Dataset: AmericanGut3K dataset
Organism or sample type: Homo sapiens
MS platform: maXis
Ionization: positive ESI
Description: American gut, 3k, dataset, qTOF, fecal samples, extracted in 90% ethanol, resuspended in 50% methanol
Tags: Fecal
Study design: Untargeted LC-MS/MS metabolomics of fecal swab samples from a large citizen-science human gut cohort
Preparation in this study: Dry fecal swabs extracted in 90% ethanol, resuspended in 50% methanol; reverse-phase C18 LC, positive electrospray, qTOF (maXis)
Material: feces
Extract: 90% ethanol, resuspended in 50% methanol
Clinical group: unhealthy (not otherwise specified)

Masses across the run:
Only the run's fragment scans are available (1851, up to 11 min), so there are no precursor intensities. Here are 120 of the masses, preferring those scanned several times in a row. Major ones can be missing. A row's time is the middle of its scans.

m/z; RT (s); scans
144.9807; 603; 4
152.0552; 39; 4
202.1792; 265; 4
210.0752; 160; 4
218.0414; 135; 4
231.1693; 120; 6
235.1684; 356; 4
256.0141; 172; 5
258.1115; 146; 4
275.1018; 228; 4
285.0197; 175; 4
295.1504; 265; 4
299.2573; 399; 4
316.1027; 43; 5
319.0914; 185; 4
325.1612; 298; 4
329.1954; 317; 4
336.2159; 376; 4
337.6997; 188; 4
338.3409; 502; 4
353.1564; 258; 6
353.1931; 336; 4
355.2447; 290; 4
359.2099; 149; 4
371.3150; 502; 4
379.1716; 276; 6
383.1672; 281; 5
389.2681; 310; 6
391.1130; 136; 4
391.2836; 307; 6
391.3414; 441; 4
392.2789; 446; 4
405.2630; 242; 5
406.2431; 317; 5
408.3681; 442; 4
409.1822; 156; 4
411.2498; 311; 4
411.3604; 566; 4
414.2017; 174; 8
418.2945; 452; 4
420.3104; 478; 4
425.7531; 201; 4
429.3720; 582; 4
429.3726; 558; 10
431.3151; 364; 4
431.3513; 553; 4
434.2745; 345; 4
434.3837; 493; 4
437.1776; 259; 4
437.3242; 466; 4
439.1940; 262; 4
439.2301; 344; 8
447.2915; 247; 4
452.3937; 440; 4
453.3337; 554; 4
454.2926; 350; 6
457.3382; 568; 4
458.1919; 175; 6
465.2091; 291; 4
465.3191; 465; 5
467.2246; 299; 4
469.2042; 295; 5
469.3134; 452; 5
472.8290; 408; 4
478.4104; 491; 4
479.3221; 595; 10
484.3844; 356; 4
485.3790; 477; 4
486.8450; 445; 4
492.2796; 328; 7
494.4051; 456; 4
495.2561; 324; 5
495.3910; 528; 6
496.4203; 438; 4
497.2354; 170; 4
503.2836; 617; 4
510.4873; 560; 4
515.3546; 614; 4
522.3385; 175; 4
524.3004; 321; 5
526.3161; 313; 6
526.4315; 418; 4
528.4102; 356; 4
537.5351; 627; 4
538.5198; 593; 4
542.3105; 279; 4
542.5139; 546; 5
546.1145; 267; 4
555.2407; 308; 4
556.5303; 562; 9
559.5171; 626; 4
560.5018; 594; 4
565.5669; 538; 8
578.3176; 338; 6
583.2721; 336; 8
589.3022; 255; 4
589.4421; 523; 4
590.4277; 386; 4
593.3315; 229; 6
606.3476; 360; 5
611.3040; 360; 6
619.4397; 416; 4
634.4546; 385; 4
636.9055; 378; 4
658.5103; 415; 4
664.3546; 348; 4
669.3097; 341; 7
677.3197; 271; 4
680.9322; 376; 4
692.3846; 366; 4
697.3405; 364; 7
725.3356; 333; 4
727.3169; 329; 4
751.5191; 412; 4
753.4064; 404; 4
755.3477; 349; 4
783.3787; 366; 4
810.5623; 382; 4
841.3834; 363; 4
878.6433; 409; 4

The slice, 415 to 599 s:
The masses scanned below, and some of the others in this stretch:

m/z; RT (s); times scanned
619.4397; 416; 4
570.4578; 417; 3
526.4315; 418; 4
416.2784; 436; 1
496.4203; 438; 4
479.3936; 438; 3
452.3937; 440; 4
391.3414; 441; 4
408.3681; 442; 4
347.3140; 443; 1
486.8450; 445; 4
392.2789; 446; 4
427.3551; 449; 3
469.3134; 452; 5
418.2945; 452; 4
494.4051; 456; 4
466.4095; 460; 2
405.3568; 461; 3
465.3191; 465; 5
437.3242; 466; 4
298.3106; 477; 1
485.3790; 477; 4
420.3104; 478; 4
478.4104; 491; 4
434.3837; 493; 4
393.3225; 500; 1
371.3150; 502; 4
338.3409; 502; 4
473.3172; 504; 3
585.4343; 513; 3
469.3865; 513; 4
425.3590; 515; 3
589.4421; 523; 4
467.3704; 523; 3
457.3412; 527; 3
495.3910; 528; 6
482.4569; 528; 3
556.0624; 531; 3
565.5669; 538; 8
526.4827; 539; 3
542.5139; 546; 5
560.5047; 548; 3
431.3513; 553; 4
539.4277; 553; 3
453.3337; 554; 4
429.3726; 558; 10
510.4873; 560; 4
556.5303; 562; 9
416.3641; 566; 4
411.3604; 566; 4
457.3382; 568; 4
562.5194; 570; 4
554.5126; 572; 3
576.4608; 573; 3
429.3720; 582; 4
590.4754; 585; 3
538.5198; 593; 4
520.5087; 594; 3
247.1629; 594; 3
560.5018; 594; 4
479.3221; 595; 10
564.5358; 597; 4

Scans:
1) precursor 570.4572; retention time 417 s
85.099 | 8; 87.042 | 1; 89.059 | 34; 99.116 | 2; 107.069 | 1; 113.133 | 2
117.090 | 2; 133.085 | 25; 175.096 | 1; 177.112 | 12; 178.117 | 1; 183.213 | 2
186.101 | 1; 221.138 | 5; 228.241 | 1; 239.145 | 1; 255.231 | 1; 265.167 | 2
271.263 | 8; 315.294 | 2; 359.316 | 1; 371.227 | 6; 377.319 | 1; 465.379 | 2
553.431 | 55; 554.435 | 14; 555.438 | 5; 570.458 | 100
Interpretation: C29H64NO9+; most likely C29H60O9 as [M+NH4]+. No structure assigned. Confidence 0.95. Class: Organooxygen compounds.
Candidates for C29H60O9 [M+NH4]+, with the chance of each:
  CCCCCCCCCCCCCOCCOCCOCCOCCOCCOCCOCCOCCO (0.33)
  CC(C)CCCCCCCCCCOCCOCCOCCOCCOCCOCCOCCOCCO (0.07)
  other (0.60)
Peak formulas, by exact mass:
  89.059 C4H9O2+
  133.085 C6H13O3+
  177.112 C8H17O4+
  221.138 C10H21O5+
  271.263 C17H35O2+
  371.227 C16H35O9+ (C13H29N lost)
  553.431 C29H61O9+ (NH3 lost)
  570.458 C29H64NO9+ (precursor)

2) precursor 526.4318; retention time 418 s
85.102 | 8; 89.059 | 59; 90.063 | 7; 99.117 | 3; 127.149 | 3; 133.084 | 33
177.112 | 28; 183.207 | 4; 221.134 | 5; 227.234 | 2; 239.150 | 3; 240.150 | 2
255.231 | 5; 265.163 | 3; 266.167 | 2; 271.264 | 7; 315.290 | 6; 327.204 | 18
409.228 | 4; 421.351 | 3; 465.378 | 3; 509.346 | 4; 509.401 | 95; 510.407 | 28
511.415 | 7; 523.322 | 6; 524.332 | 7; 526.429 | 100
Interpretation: C27H60NO8+; most likely C27H56O8 as [M+NH4]+. No structure assigned. Confidence 0.91. Class: Organooxygen compounds.
Candidates for C27H56O8 [M+NH4]+, with the chance of each:
  CCCCCCCCCCCCCOCCOCCOCCOCCOCCOCCOCCO (0.23)
  CC(C)CCCCCCCCCCOCCOCCOCCOCCOCCOCCOCCO (0.16)
  other (0.61)
Peak formulas, by exact mass:
  85.102 C6H13+
  255.231 C16H31O2+
  509.401 C27H57O8+ (NH3 lost)
  526.429 C27H60NO8+ (precursor)

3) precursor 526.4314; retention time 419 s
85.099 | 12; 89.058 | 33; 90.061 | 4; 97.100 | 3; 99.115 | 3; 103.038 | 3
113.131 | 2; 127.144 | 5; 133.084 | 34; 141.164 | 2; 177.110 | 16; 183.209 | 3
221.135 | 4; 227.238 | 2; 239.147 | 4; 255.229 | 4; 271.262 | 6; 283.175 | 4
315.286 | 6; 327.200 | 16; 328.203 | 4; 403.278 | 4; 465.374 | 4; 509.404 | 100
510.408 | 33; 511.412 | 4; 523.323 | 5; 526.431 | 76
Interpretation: C27H60NO8+; most likely C27H56O8 as [M+NH4]+. No structure assigned. Confidence 0.91. Class: Organooxygen compounds.
Candidates for C27H56O8 [M+NH4]+, with the chance of each:
  CCCCCCCCCCCCCOCCOCCOCCOCCOCCOCCOCCO (0.23)
  CC(C)CCCCCCCCCCOCCOCCOCCOCCOCCOCCOCCO (0.16)
  other (0.61)
Peak formulas, by exact mass:
  271.262 C17H35O2+
  327.200 C14H31O8+ (C13H29N lost)
  465.374 C25H53O7+ (C2H7NO lost)
  509.404 C27H57O8+ (NH3 lost)
  526.431 C27H60NO8+ (precursor)

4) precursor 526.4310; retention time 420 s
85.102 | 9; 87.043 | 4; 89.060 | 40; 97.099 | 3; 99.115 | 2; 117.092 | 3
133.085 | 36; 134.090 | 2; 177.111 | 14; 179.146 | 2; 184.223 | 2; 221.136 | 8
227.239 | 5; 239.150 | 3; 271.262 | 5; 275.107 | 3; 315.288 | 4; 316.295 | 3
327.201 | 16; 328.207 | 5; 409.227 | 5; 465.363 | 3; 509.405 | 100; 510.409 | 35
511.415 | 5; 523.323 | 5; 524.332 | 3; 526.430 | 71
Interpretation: C27H60NO8+; most likely C27H56O8 as [M+NH4]+. No structure assigned. Confidence 0.90. Class: Organooxygen compounds.
Candidates for C27H56O8 [M+NH4]+, with the chance of each:
  CCCCCCCCCCCCCOCCOCCOCCOCCOCCOCCOCCO (0.23)
  CC(C)CCCCCCCCCCOCCOCCOCCOCCOCCOCCOCCO (0.16)
  other (0.61)
Peak formulas, by exact mass:
  85.102 C6H13+
  87.043 C4H7O2+
  271.262 C17H35O2+
  327.201 C14H31O8+ (C13H29N lost)
  509.405 C27H57O8+ (NH3 lost)
  526.430 C27H60NO8+ (precursor)

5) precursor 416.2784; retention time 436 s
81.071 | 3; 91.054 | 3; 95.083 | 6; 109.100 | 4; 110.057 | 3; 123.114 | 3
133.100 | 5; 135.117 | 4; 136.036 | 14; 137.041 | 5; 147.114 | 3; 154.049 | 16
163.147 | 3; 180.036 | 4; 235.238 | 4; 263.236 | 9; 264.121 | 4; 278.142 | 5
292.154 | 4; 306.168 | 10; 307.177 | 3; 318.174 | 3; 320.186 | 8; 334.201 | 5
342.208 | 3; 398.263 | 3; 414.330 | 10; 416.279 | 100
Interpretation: Small ions: 163.147 C12H19+, 135.117 C10H15+, 133.100 C10H13+, 109.100 C8H13+, 91.054 C7H7+. Possible markers: 91.054 (benzyl or tropylium). Formula: undetermined. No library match.

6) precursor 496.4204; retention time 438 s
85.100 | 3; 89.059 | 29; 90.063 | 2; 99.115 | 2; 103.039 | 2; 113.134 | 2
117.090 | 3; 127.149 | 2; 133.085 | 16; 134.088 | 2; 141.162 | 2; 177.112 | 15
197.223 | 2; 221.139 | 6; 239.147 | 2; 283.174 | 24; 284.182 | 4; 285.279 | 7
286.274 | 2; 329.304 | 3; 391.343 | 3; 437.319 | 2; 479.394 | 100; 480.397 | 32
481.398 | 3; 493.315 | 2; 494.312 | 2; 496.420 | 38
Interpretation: [M+NH4]+ of C26H54O7; a weak lead is 3,6,9,12,15,18-Hexaoxadotriacontan-1-ol, CCCCCCCCCCCCCCOCCOCCOCCOCCOCCOCCO or something close to it. Confidence 0.67. Class: Organooxygen compounds.
Peak formulas, by exact mass:
  283.174 C12H27O7+
  479.394 C26H55O7+ (NH3 lost)
  496.420 C26H58NO7+ (precursor)

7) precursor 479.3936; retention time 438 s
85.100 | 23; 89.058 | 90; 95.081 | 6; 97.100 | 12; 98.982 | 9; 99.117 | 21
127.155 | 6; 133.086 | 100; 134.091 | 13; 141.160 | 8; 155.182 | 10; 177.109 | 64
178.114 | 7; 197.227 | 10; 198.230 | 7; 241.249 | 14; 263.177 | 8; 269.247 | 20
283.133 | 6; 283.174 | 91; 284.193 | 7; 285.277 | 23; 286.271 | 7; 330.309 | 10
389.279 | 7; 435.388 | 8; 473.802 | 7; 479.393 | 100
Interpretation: Appears at about the same time as scan 6, and together they fit one molecule, C26H54O7, as [M+NH4]+ there and [M+H]+ here. The ion is then C26H55O7+.
Candidates for C26H54O7 [M+H]+, with the chance of each:
  3,6,9,12,15,18-Hexaoxadotriacontan-1-ol, CCCCCCCCCCCCCCOCCOCCOCCOCCOCCOCCO (0.47)
  other (0.53)
Peak formulas, by exact mass:
  85.100 C6H13+
  97.100 C7H13+
  99.117 C7H15+
  197.227 C14H29+
  283.174 C12H27O7+ (C14H28 lost)
  285.277 C18H37O2+ (C8H18O5 lost)
  479.393 C26H55O7+ (precursor)

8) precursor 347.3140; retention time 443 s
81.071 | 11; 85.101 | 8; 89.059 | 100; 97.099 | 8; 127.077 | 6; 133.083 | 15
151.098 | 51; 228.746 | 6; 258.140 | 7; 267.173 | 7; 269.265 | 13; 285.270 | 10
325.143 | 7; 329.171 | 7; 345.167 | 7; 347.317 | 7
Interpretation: Ion formula C20H43O4+; adduct and structure open. A better scan would help confirm this.

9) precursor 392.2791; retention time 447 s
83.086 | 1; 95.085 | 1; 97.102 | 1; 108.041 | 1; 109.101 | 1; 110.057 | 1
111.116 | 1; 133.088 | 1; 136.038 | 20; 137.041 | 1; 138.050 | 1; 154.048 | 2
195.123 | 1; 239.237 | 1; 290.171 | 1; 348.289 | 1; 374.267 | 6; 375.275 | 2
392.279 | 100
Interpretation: Ion formula C23H38NO4+; adduct and structure open. Confidence 1.00. Class: Benzene and substituted derivatives.
Peak formulas, by exact mass:
  95.085 C7H11+
  136.038 C7H6NO2+
  154.048 C7H8NO3+
  348.289 C22H38NO2+ (CO2 lost)
  374.267 C23H36NO3+ (H2O lost)
  392.279 C23H38NO4+ (precursor)

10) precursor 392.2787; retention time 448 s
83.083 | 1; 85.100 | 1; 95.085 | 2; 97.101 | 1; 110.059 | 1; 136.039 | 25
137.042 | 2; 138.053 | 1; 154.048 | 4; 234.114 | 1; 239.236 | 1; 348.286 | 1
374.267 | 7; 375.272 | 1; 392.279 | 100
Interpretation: Ion formula C23H38NO4+; adduct and structure open. Confidence 1.00. Class: Benzene and substituted derivatives.
Peak formulas, by exact mass:
  95.085 C7H11+
  110.059 C6H8NO+
  136.039 C7H6NO2+
  239.236 C16H31O+ (C7H7NO3 lost)
  374.267 C23H36NO3+ (H2O lost)
  392.279 C23H38NO4+ (precursor)

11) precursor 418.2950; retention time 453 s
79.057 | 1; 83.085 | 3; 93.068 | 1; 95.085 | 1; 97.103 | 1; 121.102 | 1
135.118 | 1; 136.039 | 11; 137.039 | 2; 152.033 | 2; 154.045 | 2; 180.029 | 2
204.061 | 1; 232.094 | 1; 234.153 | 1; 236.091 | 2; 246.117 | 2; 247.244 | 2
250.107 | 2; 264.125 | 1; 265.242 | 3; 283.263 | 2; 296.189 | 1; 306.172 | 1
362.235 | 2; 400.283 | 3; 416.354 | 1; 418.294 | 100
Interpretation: Ion formula C25H40NO4+; adduct and structure open. Confidence 0.95. Class: Benzene and substituted derivatives.
Peak formulas, by exact mass:
  83.085 C6H11+
  93.068 C7H9+
  95.085 C7H11+
  136.039 C7H6NO2+
  152.033 C7H6NO3+
  180.029 C8H6NO4+
  236.091 C12H14NO4+ (C13H26 lost)
  250.107 C13H16NO4+ (C12H24 lost)
  283.263 C18H35O2+ (C7H5NO2 lost)
  400.283 C25H38NO3+ (H2O lost)
  418.294 C25H40NO4+ (precursor)

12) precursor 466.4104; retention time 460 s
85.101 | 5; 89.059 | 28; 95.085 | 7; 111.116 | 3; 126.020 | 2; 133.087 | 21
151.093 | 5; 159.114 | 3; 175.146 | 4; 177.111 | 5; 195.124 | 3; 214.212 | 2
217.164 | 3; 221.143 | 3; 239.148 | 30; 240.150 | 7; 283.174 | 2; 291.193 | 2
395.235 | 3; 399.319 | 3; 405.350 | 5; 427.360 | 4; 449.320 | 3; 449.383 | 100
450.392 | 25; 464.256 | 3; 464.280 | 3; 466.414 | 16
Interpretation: Ion formula C25H56NO6+; adduct and structure open. Confidence 0.99. Class: Organooxygen compounds.
Peak formulas, by exact mass:
  85.101 C6H13+
  95.085 C7H11+
  239.148 C10H23O6+
  449.383 C25H53O6+ (NH3 lost)

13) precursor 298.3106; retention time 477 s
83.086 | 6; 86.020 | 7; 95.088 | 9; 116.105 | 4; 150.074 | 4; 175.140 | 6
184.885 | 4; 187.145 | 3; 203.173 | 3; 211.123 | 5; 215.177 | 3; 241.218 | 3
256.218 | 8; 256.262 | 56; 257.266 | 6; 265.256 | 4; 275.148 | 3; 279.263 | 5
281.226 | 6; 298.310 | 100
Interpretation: C19H40NO+; most likely C19H39NO as [M+H]+. No structure assigned. Confidence 0.90.
Candidates for C19H39NO [M+H]+, with the chance of each:
  Hexadecanoic acid propylamide, CCCCCCCCCCCCCCCC(=O)NCCC (0.14)
  Palmitoylisopropylamide, CCCCCCCCCCCCCCCC(=O)NC(C)C (0.05)
  other (0.81)
Peak formulas, by exact mass:
  83.086 C6H11+
  256.262 C16H34NO+ (C3H6 lost)
  298.310 C19H40NO+ (precursor)

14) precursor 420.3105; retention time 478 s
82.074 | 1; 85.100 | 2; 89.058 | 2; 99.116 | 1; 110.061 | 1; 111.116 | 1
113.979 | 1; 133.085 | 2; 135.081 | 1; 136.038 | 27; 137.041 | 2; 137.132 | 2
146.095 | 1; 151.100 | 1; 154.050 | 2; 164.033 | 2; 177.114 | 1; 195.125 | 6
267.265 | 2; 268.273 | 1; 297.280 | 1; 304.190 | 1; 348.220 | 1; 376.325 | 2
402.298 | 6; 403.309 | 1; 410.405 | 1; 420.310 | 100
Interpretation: Ion formula C25H42NO4+; adduct and structure open. Confidence 1.00. Class: Benzene and substituted derivatives.
Peak formulas, by exact mass:
  85.100 C6H13+
  111.116 C8H15+
  136.038 C7H6NO2+
  137.132 C10H17+
  154.050 C7H8NO3+
  164.033 C8H6NO3+
  195.125 C11H17NO2+•
  402.298 C25H40NO3+ (H2O lost)
  420.310 C25H42NO4+ (precursor)

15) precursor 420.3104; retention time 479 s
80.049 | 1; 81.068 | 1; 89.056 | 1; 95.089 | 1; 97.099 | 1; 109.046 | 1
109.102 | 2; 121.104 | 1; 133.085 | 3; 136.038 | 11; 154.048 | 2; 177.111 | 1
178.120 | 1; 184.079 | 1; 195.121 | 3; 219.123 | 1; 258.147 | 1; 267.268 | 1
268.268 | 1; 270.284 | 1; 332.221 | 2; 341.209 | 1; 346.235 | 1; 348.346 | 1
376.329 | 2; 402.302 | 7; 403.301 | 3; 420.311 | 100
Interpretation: Ion formula C25H42NO4+; adduct and structure open. Confidence 0.94.
Candidates for C25H41NO4 [M+H]+, with the chance of each:
  2-hydroxy-5-(octadecanoylamino)benzoic acid, CCCCCCCCCCCCCCCCCC(=O)Nc1ccc(O)c(C(=O)O)c1 (0.09)
  2-hydroxy-5-(1-oxooctadecan-9-ylamino)benzoic acid, CCCCCCCCCC(CCCCCCCC=O)Nc1ccc(O)c(C(=O)O)c1 (0.04)
  other (0.87)
Peak formulas, by exact mass:
  80.049 C5H6N+
  109.102 C8H13+
  136.038 C7H6NO2+
  154.048 C7H8NO3+
  219.123 C13H17NO2+•
  267.268 C18H35O+ (C7H7NO3 lost)
  332.221 C20H30NO3+ (C5H12O lost)
  346.235 C21H32NO3+ (C4H10O lost)
  420.311 C25H42NO4+ (precursor)

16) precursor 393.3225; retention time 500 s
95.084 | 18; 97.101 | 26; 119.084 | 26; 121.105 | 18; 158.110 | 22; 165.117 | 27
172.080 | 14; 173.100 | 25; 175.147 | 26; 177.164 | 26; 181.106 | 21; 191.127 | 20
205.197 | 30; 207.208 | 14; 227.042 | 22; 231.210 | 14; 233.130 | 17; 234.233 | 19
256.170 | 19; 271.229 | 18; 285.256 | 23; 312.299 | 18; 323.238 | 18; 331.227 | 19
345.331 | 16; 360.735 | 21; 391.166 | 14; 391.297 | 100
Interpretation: Small ions: 119.084 C9H11+, 97.101 C7H13+, 95.084 C7H11+. Formula: undetermined. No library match.

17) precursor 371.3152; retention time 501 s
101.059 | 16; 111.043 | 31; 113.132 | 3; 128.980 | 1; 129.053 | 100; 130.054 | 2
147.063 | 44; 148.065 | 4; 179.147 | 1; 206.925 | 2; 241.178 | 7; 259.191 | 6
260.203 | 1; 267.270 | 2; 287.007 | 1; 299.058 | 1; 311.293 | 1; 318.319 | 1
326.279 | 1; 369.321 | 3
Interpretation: Tentative: Di(2-ethylhexyl) adipate (C22H42O4, [M+H]+), CCCCC(CC)COC(=O)CCCCC(=O)OCC(CC)CCCC, or a close isomer. Compound class: Lipids and lipid-like molecules / Fatty Acyls.
Peak formulas, by exact mass:
  101.059 C5H9O2+
  111.043 C6H7O2+
  129.053 C6H9O3+
  147.063 C6H11O4+
  241.178 C14H25O3+ (C8H18O lost)

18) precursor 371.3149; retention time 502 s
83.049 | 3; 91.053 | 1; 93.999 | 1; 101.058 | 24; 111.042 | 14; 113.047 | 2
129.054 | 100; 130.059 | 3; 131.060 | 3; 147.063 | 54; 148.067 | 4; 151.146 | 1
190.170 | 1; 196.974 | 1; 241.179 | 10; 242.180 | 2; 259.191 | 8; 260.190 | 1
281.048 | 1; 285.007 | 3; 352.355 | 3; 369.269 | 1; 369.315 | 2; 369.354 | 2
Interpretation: Level 3: C22H42O4 | [M+H]+ | Di(2-ethylhexyl) adipate or isomer | CCCCC(CC)COC(=O)CCCCC(=O)OCC(CC)CCCC. Belongs to Fatty Acyls.
Peak formulas, by exact mass:
  101.058 C5H9O2+
  129.054 C6H9O3+
  147.063 C6H11O4+
  241.179 C14H25O3+ (C8H18O lost)
  259.191 C14H27O4+ (C8H16 lost)

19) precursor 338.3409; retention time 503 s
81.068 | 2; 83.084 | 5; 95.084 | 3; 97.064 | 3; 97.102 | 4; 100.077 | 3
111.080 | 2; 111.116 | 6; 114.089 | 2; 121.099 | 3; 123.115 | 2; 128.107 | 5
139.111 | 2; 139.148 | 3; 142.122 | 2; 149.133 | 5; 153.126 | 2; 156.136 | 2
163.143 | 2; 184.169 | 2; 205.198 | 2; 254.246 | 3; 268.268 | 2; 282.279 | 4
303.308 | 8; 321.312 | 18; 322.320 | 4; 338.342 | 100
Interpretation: C22H44NO+; most likely C22H43NO as [M+H]+. No structure assigned. Confidence 0.96. Class: Fatty Acyls.
Peak formulas, by exact mass:
  97.064 C6H9O+
  111.080 C7H11O+
  111.116 C8H15+
  128.107 C7H14NO+
  139.111 C9H15O+ (C13H29N lost)
  139.148 C10H19+ (C12H25NO lost)
  142.122 C8H16NO+ (C14H28 lost)
  153.126 C10H17O+ (C12H27N lost)
  184.169 C11H22NO+ (C11H22 lost)
  254.246 C16H32NO+ (C6H12 lost)
  282.279 C18H36NO+ (C4H8 lost)
  321.312 C22H41O+ (NH3 lost)
  338.342 C22H44NO+ (precursor)

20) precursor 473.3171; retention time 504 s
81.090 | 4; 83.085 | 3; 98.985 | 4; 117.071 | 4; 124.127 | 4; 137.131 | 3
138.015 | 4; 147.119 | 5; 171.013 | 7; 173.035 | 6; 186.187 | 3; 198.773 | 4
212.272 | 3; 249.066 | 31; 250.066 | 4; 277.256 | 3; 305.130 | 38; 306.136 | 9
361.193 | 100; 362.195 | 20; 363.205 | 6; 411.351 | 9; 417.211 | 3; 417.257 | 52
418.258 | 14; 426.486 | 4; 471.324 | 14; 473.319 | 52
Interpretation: C29H46O3P+; most likely C29H45O3P as [M+H]+. No structure assigned. Confidence 0.90. Class: Benzene and substituted derivatives.
Candidates for C29H45O3P [M+H]+, with the chance of each:
  CC(C)(C)c1ccc(OP(C)(=O)Oc2ccc(C(C)(C)C)cc2C(C)(C)C)c(C(C)(C)C)c1 (0.25)
  bis(2,4-ditert-butylphenyl) methyl phosphite, COP(Oc1ccc(C(C)(C)C)cc1C(C)(C)C)Oc1ccc(C(C)(C)C)cc1C(C)(C)C (0.14)
  Cc1cc(C(C)(C)C)c(OP(O)Oc2ccc(C(C)(C)C)cc2C(C)(C)C)c(C(C)(C)C)c1 (0.11)
  other (0.50)
Peak formulas, by exact mass:
  173.035 C7H10O3P+
  249.066 C13H14O3P+
  305.130 C17H22O3P+ (C12H24 lost)
  361.193 C21H30O3P+ (C8H16 lost)
  363.205 C21H32O3P+ (C8H14 lost)
  473.319 C29H46O3P+ (precursor)

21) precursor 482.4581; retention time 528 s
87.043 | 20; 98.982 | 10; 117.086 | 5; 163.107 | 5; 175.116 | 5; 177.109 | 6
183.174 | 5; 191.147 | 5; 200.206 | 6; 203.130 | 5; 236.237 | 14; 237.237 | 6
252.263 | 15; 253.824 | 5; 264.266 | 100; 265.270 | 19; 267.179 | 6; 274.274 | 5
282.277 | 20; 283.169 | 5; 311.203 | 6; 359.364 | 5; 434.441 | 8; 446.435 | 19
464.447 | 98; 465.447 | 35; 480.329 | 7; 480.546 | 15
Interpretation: Cer 18:1;O2/12:0, C30H59NO3, [M+H]+; ceramide by its class-specific fragments.
Peak formulas, by exact mass:
  87.043 C4H7O2+
  183.174 C12H23O+
  236.237 C16H30N+
  264.266 C18H34N+
  274.274 C16H36NO2+
  282.277 C18H36NO+
  446.435 C30H56NO+ (2 H2O lost)
  464.447 C30H58NO2+ (H2O lost)

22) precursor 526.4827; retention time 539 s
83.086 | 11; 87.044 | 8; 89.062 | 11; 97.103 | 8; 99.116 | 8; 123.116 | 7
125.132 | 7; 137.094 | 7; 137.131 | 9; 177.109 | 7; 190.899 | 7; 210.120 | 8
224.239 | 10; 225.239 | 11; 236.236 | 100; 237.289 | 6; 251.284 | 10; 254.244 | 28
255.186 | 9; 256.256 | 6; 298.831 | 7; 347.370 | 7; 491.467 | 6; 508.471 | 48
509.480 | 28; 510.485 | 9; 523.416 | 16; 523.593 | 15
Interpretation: Ion formula C32H64NO4+; adduct and structure open. Confidence 0.99. Class: Sphingolipids.
Peak formulas, by exact mass:
  83.086 C6H11+
  87.044 C4H7O2+
  99.116 C7H15+
  123.116 C9H15+
  125.132 C9H17+
  137.094 C9H13O+
  137.131 C10H17+
  236.236 C16H30N+
  508.471 C32H62NO3+ (H2O lost)

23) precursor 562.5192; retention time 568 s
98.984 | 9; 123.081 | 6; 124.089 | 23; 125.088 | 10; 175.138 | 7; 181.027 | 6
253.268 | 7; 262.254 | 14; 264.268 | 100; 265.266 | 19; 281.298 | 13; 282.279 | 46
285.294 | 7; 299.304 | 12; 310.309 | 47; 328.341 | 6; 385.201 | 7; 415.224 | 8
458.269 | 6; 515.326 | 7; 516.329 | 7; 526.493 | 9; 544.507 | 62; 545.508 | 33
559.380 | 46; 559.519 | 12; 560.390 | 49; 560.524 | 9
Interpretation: [M+H]+ of Cer 18:1;O2/18:2, C36H67NO3 (rule-based lipid annotation). Double-bond positions are not determined.
Peak formulas, by exact mass:
  264.268 C18H34N+
  282.279 C18H36NO+
  310.309 C20H40NO+
  526.493 C36H64NO+ (2 H2O lost)
  544.507 C36H66NO2+ (H2O lost)

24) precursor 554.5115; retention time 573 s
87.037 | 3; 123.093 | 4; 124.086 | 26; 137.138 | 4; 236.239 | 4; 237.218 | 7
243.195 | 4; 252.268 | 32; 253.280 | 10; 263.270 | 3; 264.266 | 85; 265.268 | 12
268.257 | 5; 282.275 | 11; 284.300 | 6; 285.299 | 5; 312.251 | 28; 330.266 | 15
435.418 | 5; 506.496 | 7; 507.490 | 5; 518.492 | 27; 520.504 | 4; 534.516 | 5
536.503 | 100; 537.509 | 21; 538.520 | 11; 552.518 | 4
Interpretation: C34H68NO4+; most likely C34H67NO4 as [M+H]+. No structure assigned. Confidence 0.94. Class: Organooxygen compounds.
Peak formulas, by exact mass:
  252.268 C17H34N+
  264.266 C18H34N+
  312.251 C18H34NO3+
  435.418 C29H55O2+ (C5H13NO2 lost)
  518.492 C34H64NO2+ (2 H2O lost)
  536.503 C34H66NO3+ (H2O lost)

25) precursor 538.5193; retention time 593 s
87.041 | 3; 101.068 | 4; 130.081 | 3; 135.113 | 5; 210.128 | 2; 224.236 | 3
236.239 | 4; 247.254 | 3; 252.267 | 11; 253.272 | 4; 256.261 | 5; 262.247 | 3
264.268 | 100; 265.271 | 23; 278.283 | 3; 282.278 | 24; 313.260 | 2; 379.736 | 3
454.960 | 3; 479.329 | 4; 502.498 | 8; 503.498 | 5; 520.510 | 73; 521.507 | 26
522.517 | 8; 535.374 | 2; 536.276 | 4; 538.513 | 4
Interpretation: Fragments are those of a ceramide. Mass fits Cer 18:1;O2/16:0, C34H67NO3, as [M+H]+.
Peak formulas, by exact mass:
  252.267 C17H34N+
  256.261 C16H34NO+
  264.268 C18H34N+
  282.278 C18H36NO+
  502.498 C34H64NO+ (2 H2O lost)
  538.513 C34H68NO3+ (precursor)

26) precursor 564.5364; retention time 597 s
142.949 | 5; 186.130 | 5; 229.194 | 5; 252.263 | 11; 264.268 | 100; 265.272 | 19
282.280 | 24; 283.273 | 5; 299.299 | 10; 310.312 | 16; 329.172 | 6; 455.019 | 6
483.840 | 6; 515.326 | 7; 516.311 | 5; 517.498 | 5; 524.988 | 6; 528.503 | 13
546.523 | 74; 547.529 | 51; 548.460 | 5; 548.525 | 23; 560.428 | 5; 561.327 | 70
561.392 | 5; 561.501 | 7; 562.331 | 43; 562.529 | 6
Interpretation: Cer 18:1;O2/18:1, C36H69NO3, [M+H]+; ceramide by its class-specific fragments. Double-bond positions are not determined.
Peak formulas, by exact mass:
  229.194 C17H25+
  264.268 C18H34N+
  517.498 C35H65O2+ (CH5NO lost)
  546.523 C36H68NO2+ (H2O lost)

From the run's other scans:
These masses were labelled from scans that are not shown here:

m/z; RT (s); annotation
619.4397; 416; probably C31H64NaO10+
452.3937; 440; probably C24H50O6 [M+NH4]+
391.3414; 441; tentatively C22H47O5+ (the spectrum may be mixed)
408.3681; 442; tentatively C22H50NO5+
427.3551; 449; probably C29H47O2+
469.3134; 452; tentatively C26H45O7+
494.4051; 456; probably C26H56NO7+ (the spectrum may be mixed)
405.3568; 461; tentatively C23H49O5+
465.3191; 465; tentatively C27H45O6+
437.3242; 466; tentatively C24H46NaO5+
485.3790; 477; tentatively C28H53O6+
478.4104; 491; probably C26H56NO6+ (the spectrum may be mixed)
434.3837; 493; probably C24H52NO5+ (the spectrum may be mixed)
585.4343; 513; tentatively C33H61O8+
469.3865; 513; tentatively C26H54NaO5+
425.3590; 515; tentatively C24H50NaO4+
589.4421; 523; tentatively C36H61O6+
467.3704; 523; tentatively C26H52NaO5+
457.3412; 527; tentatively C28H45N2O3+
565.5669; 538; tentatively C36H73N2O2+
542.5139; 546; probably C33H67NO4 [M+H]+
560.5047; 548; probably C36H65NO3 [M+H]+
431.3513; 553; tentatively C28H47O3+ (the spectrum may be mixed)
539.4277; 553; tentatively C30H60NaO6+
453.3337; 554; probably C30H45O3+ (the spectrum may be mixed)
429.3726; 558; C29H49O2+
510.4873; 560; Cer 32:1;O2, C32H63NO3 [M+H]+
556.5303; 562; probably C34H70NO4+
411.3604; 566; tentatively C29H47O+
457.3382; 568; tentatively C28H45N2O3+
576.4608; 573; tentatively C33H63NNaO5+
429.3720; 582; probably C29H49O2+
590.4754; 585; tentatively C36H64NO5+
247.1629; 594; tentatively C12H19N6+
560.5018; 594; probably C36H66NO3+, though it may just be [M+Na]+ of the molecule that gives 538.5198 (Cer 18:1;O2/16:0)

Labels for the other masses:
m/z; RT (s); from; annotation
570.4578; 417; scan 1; probably C29H60O9 [M+NH4]+, in a PEG-type series, so probably a contaminant
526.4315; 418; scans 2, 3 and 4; probably C27H56O8 [M+NH4]+, in a PEG-type series, so probably a contaminant
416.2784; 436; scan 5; unknown
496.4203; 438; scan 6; tentatively 3,6,9,12,15,18-Hexaoxadotriacontan-1-ol or an isomer, C26H54O7 [M+NH4]+, usually a lab contaminant
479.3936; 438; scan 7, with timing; probably [M+H]+ of the molecule that gives 496.4203 (tentatively 3,6,9,12,15,18-Hexaoxadotriacontan-1-ol or an isomer), usually a lab contaminant
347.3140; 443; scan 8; probably C20H43O4+
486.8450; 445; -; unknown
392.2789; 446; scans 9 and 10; C23H38NO4+
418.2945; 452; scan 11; C25H40NO4+
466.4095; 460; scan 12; C25H56NO6+
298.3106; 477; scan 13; probably C19H39NO [M+H]+
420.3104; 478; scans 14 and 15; C25H42NO4+
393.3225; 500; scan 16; unknown
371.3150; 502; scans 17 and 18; tentatively Di(2-ethylhexyl) adipate or an isomer, C22H42O4 [M+H]+, usually a lab contaminant
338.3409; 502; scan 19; probably C22H43NO [M+H]+
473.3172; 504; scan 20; probably C29H45O3P [M+H]+
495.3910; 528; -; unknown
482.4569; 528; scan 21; Cer 18:1;O2/12:0, C30H59NO3 [M+H]+
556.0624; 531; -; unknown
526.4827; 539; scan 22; C32H64NO4+
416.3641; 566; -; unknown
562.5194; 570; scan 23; Cer 18:1;O2/18:2, C36H67NO3 [M+H]+
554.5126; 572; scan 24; probably C34H67NO4 [M+H]+
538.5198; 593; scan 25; Cer 18:1;O2/16:0, C34H67NO3 [M+H]+
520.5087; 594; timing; probably [M+H-H2O]+ of the molecule that gives 538.5198 (Cer 18:1;O2/16:0)
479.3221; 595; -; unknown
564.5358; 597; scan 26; Cer 18:1;O2/18:1, C36H69NO3 [M+H]+

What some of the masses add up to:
- At 438 s, 2 masses probably come from one molecule, tentatively 3,6,9,12,15,18-Hexaoxadotriacontan-1-ol or an isomer (C26H54O7), usually a lab contaminant: 496.4203 [M+NH4]+ and 479.3936 [M+H]+.
- At 593 s, 2 masses probably come from one molecule, Cer 18:1;O2/16:0 (C34H67NO3): 538.5198 [M+H]+ and 520.5087 [M+H-H2O]+.